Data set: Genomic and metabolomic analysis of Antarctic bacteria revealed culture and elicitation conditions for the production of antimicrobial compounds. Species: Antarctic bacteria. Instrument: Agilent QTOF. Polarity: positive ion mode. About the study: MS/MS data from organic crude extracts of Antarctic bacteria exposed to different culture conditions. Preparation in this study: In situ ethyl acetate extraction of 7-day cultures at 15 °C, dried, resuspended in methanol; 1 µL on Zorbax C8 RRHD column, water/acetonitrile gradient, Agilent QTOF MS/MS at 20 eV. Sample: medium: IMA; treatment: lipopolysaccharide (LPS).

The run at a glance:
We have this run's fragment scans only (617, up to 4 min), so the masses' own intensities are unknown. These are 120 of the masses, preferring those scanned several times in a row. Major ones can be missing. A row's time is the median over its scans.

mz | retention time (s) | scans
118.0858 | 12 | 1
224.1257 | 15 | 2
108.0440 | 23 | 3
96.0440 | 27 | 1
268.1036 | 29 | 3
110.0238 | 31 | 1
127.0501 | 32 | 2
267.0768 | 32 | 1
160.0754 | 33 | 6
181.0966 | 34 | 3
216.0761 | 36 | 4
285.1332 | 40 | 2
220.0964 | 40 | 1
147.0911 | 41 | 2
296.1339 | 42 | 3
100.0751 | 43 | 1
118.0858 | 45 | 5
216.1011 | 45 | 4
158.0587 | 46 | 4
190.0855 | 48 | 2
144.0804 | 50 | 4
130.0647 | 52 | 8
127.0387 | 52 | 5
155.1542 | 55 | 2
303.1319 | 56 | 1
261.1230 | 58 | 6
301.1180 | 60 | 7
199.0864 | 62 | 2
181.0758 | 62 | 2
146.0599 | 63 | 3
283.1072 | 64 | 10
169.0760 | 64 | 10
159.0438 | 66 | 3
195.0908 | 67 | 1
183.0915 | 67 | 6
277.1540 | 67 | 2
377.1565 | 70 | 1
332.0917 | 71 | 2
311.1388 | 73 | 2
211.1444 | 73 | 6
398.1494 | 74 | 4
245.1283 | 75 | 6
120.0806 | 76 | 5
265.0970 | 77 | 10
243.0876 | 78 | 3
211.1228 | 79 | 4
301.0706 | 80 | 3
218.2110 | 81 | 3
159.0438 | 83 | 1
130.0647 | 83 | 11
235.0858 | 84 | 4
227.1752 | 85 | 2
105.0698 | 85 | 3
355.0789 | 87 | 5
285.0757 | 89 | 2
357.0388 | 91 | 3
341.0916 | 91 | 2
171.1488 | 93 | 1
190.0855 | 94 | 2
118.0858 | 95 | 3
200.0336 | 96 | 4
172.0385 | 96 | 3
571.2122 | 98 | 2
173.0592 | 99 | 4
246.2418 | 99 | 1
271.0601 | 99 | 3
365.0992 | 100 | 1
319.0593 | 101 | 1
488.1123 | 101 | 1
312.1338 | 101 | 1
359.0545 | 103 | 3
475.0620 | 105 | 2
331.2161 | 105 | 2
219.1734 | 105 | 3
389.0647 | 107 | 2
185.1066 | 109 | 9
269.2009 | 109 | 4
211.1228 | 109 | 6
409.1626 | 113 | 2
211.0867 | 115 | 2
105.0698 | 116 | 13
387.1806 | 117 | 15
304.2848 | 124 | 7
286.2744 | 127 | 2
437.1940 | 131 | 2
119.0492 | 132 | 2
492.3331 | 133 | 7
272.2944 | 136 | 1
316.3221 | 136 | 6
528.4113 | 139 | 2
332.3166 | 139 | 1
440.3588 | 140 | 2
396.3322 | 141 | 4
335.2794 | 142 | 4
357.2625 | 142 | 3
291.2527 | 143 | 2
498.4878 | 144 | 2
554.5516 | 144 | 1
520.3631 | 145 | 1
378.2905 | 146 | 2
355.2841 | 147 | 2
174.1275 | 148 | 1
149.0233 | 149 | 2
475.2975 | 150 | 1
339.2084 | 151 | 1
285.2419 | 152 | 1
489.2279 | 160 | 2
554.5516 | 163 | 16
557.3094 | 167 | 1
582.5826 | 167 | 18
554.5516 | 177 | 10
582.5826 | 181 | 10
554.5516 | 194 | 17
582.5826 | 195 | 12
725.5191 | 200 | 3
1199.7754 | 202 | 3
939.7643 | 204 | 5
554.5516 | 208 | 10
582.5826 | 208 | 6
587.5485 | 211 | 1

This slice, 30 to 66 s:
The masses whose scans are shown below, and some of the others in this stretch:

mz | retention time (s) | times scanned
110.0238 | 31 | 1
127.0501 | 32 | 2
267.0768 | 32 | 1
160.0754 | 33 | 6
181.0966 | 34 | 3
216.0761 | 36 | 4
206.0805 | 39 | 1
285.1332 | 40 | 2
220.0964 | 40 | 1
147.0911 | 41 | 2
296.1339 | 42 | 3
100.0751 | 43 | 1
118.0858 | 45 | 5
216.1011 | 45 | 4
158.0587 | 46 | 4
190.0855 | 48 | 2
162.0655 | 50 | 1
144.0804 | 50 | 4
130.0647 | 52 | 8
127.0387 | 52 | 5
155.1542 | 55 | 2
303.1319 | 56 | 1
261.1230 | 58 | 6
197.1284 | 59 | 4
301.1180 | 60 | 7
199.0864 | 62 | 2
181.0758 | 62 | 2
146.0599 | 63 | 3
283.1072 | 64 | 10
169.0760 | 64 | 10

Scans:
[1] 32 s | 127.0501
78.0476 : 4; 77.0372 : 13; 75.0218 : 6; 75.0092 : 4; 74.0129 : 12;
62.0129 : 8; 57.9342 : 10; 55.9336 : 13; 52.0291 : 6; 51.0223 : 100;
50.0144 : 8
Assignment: C5H7N2O2+; most likely C5H6N2O2 as [M+H]+. No structure assigned.
Fragment ions:
  51.0223 C4H3+ loss of CH4N2O2

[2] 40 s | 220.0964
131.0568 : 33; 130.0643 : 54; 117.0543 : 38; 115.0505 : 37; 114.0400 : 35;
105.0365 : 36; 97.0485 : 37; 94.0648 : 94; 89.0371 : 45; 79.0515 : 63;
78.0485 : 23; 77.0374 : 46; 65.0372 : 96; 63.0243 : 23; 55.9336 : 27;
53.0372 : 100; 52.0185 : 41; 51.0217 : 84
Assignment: Ion formula probably C12H14NO3+.
Fragment ions:
  51.0217 C4H3+ loss of C8H11NO3
  52.0185 C3H2N+ loss of C9H12O3
  53.0372 C4H5+ loss of C8H9NO3
  63.0243 C5H3+ loss of C7H11NO3
  65.0372 C5H5+ loss of C7H9NO3
  77.0374 C6H5+ loss of C6H9NO3
  89.0371 C7H5+ loss of C5H9NO3
  94.0648 C6H8N+ loss of C6H6O3
  117.0543 C5H9O3+ loss of C7H5N
  130.0643 C9H8N+ loss of C3H6O3

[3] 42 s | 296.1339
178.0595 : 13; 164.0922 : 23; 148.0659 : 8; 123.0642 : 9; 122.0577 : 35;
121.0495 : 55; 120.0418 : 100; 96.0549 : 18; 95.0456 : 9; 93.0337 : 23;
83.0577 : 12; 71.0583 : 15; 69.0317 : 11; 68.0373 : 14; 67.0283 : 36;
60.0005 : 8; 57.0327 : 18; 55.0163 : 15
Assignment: [M+H]+ of C12H17N5O4, probably N6,N6-Dimethyladenosine, CN(C)c1ncnc2c1ncn2C1OC(CO)C(O)C1O.
Fragment ions:
  57.0327 C3H5O+
  67.0283 C3H3N2+
  93.0337 C6H5O+
  96.0549 C4H6N3+
  123.0642 C4H11O4+ loss of C8H7N5
  164.0922 C7H10N5+ (*n1cnc2c(N(C)C)ncnc21)
  178.0595 C8H8N3O2+ loss of C4H10N2O2
Possible structures for C12H17N5O4 [M+H]+ (probability):
  N6,N6-Dimethyladenosine, CN(C)c1ncnc2c1ncn2C1OC(CO)C(O)C1O, p=74%
  none of these, p=26%

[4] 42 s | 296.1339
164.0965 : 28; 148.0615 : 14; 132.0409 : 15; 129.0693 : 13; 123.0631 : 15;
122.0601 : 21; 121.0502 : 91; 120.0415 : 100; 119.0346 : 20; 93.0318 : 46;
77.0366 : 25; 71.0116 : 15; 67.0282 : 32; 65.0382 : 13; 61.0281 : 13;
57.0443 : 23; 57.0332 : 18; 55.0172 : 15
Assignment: [M+H]+ of C12H17N5O4, probably N6,N6-Dimethyladenosine, CN(C)c1ncnc2c1ncn2C1OC(CO)C(O)C1O.
Fragment ions:
  55.0172 C3H3O+
  57.0332 C3H5O+
  57.0443 C2H5N2+
  61.0281 C2H5O2+
  65.0382 C5H5+
  67.0282 C3H3N2+
  71.0116 C3H3O2+
  122.0601 C7H8NO+ loss of C5H10N4O3
  132.0409 C3H6N3O3+ loss of C9H12N2O
Possible structures for C12H17N5O4 [M+H]+ (probability):
  N6,N6-Dimethyladenosine, CN(C)c1ncnc2c1ncn2C1OC(CO)C(O)C1O, p=74%
  none of these, p=26%

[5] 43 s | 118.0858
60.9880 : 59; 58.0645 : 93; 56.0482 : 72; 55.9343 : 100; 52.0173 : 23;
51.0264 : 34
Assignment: Composition C5H12NO2+; not identified further. Much of the strong signal is not assigned to this ion.

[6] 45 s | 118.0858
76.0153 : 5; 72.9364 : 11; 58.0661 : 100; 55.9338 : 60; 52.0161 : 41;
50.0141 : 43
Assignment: Composition C5H12NO2+; not identified further. This scan alone may not settle the call.
Fragment ions:
  58.0661 C3H8N+ loss of C2H4O2

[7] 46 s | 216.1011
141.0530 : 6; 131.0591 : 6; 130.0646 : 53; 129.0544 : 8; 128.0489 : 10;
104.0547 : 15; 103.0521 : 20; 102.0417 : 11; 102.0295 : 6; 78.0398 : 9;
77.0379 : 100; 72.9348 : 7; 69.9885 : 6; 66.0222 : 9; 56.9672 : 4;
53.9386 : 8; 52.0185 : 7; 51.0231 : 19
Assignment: Ion formula probably C13H14NO2+. This scan alone may not settle the call.
Fragment ions:
  51.0231 C4H3+ loss of C9H11NO2
  52.0185 C3H2N+ loss of C10H12O2
  77.0379 C6H5+ loss of C7H9NO2
  128.0489 C9H6N+ loss of C4H8O2
  130.0646 C9H8N+ loss of C4H6O2

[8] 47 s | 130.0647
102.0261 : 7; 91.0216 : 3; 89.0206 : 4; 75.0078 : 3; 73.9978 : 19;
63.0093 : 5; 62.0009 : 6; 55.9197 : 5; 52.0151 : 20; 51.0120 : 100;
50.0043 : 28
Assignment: Composition C9H8N+; not identified further. This scan alone may not settle the call. Much of the strong signal is not assigned to this ion.

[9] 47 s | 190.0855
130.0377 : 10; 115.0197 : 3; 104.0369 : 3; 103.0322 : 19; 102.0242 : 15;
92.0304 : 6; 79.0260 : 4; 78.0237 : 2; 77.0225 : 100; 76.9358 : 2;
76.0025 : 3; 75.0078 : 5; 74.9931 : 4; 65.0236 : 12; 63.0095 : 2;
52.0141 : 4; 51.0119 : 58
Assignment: Composition C11H12NO2+; not identified further. This scan alone may not settle the call. Much of the strong signal is not assigned to this ion.

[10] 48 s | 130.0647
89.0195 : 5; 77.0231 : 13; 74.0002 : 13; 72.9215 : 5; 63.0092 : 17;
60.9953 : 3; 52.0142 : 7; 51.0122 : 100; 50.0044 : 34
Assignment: Ion formula probably C9H8N+. May be an in-source fragment. Much of the strong signal is not assigned to this ion.

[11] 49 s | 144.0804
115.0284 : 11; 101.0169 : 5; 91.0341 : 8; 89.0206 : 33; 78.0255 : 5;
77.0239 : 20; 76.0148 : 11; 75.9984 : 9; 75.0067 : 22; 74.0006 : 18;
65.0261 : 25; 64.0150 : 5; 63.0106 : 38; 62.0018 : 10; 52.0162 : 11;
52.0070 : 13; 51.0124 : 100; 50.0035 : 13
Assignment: Composition C10H10N+; not identified further. This scan alone may not settle the call. Much of the strong signal is not assigned to this ion.

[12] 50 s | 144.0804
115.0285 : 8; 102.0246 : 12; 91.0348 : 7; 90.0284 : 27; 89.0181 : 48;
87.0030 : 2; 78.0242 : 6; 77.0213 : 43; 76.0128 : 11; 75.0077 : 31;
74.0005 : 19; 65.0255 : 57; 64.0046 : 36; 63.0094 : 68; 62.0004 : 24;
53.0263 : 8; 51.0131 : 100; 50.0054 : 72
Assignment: Composition C10H10N+; not identified further. This scan alone may not settle the call. Much of the strong signal is not assigned to this ion.

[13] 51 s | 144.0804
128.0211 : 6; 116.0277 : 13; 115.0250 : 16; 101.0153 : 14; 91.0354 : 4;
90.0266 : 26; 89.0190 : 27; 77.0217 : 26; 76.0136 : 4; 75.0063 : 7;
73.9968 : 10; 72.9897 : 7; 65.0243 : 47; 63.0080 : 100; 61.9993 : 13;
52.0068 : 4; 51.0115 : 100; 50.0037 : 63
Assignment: Composition C10H10N+; not identified further. This scan alone may not settle the call. Much of the strong signal is not assigned to this ion.

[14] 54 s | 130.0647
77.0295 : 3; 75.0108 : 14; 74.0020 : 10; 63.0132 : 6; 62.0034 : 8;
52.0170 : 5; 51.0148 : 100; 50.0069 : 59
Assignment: Ion formula probably C9H8N+. Much of the strong signal is not assigned to this ion.

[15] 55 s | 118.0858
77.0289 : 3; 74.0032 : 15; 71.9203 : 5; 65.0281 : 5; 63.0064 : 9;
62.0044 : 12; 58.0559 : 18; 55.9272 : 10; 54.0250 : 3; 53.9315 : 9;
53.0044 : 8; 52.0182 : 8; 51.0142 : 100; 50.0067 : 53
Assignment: Composition C5H12NO2+; not identified further. This scan alone may not settle the call. Much of the strong signal is not assigned to this ion.

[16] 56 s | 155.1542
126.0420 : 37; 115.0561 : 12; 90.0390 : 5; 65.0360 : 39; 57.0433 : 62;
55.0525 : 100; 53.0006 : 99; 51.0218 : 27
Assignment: Composition C9H19N2+; not identified further. This scan alone may not settle the call.
Fragment ions:
  51.0218 C4H3+
  55.0525 C4H7+ loss of C5H12N2
  57.0433 C2H5N2+ loss of C7H14

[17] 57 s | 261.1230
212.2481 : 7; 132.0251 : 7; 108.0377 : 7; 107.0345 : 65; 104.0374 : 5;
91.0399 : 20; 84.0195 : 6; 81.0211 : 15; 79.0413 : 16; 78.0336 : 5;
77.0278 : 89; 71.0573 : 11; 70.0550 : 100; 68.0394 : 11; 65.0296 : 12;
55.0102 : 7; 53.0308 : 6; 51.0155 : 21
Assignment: Composition C14H17N2O3+; not identified further. This scan alone may not settle the call. Much of the strong signal is not assigned to this ion.

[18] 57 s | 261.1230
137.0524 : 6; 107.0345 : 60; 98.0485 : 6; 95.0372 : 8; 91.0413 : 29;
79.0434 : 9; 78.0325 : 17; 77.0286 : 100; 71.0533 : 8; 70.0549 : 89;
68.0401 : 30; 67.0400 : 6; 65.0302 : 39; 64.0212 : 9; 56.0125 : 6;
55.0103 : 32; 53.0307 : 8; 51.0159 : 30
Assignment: Ion formula probably C14H17N2O3+. This scan alone may not settle the call. Much of the strong signal is not assigned to this ion.

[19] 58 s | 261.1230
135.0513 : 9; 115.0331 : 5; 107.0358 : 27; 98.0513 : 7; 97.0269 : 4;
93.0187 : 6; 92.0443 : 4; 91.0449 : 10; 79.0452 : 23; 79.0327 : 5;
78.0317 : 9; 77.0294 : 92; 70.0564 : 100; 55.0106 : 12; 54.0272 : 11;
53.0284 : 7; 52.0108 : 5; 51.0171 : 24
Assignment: Ion formula probably C14H17N2O3+. This scan alone may not settle the call. Much of the strong signal is not assigned to this ion.

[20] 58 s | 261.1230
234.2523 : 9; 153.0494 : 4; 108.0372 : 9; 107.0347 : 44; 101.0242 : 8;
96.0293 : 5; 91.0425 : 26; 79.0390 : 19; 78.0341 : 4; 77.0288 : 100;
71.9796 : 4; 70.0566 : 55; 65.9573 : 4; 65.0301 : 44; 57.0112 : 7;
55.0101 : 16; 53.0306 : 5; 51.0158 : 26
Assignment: Ion formula probably C14H17N2O3+. This scan alone may not settle the call. Much of the strong signal is not assigned to this ion.

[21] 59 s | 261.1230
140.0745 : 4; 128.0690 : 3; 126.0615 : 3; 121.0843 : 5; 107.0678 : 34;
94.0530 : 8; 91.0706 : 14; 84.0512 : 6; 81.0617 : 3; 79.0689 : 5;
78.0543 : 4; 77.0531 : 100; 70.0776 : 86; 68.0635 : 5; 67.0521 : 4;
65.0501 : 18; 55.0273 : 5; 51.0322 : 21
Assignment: Ion formula probably C14H17N2O3+. This scan alone may not settle the call. Much of the strong signal is not assigned to this ion.

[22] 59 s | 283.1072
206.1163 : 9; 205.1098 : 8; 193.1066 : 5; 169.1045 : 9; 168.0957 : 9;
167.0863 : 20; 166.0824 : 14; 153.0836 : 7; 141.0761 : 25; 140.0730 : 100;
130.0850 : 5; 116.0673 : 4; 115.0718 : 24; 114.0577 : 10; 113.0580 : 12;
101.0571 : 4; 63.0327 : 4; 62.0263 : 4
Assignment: Composition C16H15N2O3+; not identified further. This scan alone may not settle the call. Much of the strong signal is not assigned to this ion.

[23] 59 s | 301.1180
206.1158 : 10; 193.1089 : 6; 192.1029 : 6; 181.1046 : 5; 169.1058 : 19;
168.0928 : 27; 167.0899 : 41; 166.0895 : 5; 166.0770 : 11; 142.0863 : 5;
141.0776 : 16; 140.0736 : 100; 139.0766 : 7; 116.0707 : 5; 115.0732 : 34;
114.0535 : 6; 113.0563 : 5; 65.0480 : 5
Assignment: Composition C16H17N2O4+; not identified further. This scan alone may not settle the call. Much of the strong signal is not assigned to this ion.

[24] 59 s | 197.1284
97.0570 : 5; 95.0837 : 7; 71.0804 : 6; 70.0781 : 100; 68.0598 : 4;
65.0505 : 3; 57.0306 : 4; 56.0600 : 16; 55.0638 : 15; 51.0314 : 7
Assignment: Ion formula probably C10H17N2O2+.
Fragment ions:
  95.0837 C7H11+ loss of C3H6N2O2

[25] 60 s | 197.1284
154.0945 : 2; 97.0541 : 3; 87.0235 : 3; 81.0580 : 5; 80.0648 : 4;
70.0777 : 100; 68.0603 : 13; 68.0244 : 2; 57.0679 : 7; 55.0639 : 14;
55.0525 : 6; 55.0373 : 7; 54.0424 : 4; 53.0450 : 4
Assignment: Ion formula probably C10H17N2O2+. This scan alone may not settle the call.
Fragment ions:
  55.0525 C4H7+ loss of C6H10N2O2

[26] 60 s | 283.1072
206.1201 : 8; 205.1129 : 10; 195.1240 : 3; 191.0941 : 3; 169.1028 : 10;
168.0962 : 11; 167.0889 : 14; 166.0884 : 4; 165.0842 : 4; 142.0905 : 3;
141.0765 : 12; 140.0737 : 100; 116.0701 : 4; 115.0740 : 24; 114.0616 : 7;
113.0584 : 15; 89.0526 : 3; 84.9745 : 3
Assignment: Composition C16H15N2O3+; not identified further. This scan alone may not settle the call. Much of the strong signal is not assigned to this ion.

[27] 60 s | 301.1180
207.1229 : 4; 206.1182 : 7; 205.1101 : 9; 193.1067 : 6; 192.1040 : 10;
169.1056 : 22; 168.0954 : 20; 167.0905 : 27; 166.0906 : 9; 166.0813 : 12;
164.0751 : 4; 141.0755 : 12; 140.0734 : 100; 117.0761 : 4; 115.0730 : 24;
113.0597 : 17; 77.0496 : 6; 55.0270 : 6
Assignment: Composition C16H17N2O4+; not identified further. This scan alone may not settle the call. Much of the strong signal is not assigned to this ion.

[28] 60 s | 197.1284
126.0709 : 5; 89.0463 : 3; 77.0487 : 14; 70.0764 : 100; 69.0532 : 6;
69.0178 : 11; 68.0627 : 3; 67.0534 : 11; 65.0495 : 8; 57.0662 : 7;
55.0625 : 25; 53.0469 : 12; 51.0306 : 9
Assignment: C10H17N2O2+; most likely C10H16N2O2 as [M+H]+. No structure assigned. This scan alone may not settle the call.
Fragment ions:
  67.0534 C5H7+ loss of C5H10N2O2

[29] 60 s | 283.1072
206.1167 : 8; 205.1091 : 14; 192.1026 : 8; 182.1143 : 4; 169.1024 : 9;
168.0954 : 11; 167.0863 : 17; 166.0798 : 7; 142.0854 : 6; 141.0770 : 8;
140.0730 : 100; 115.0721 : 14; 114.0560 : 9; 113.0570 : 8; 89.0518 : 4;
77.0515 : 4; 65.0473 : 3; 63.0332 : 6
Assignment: Composition C16H15N2O3+; not identified further. This scan alone may not settle the call. Much of the strong signal is not assigned to this ion.

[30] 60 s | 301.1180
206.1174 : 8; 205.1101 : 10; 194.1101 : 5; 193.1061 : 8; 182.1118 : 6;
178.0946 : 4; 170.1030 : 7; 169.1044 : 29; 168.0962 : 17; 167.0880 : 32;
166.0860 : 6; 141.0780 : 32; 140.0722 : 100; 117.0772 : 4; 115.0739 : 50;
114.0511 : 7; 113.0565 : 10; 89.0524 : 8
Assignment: Composition C16H17N2O4+; not identified further. This scan alone may not settle the call. Much of the strong signal is not assigned to this ion.

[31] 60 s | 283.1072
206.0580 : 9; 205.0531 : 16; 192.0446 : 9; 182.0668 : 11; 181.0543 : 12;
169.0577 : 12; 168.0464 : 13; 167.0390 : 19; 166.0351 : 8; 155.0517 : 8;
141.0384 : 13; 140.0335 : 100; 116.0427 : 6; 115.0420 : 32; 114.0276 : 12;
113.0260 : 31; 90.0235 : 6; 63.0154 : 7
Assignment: C16H15N2O3+; most likely C16H14N2O3 as [M+H]+. No structure assigned. Class: Harmala alkaloids. This scan alone may not settle the call.
Fragment ions:
  140.0335 C6H6NO3+ loss of C10H9N
  206.0580 C14H8NO+ loss of C2H7NO2

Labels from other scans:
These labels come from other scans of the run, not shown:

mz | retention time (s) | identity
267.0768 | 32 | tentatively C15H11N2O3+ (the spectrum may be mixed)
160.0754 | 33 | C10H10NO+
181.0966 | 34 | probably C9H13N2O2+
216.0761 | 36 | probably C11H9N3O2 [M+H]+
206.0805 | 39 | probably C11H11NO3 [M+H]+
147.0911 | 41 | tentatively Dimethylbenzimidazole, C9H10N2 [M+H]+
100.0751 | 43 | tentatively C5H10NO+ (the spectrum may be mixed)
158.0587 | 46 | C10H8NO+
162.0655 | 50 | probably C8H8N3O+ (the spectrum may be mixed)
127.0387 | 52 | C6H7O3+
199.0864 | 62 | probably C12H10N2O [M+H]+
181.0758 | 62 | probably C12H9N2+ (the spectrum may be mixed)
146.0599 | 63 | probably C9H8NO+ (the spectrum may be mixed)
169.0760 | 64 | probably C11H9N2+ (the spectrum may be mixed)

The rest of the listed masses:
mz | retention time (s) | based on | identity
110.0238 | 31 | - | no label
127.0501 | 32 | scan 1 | probably C5H6N2O2 [M+H]+
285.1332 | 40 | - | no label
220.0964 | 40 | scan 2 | tentatively C12H14NO3+
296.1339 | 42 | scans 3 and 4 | likely N6,N6-Dimethyladenosine, C12H17N5O4 [M+H]+
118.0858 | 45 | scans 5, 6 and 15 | probably C5H12NO2+ (the spectrum may be mixed)
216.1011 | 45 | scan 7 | tentatively C13H14NO2+
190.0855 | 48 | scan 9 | probably C11H12NO2+ (the spectrum may be mixed)
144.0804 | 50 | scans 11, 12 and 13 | probably C10H10N+ (the spectrum may be mixed)
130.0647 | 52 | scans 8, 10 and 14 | probably C9H8N+ (the spectrum may be mixed)
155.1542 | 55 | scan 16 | probably C9H19N2+
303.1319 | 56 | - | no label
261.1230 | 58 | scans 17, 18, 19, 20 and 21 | probably C14H17N2O3+ (the spectrum may be mixed)
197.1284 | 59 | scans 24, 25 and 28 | probably C10H16N2O2 [M+H]+
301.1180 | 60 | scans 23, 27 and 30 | probably C16H17N2O4+ (the spectrum may be mixed)
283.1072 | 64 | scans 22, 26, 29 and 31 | probably C16H14N2O3 [M+H]+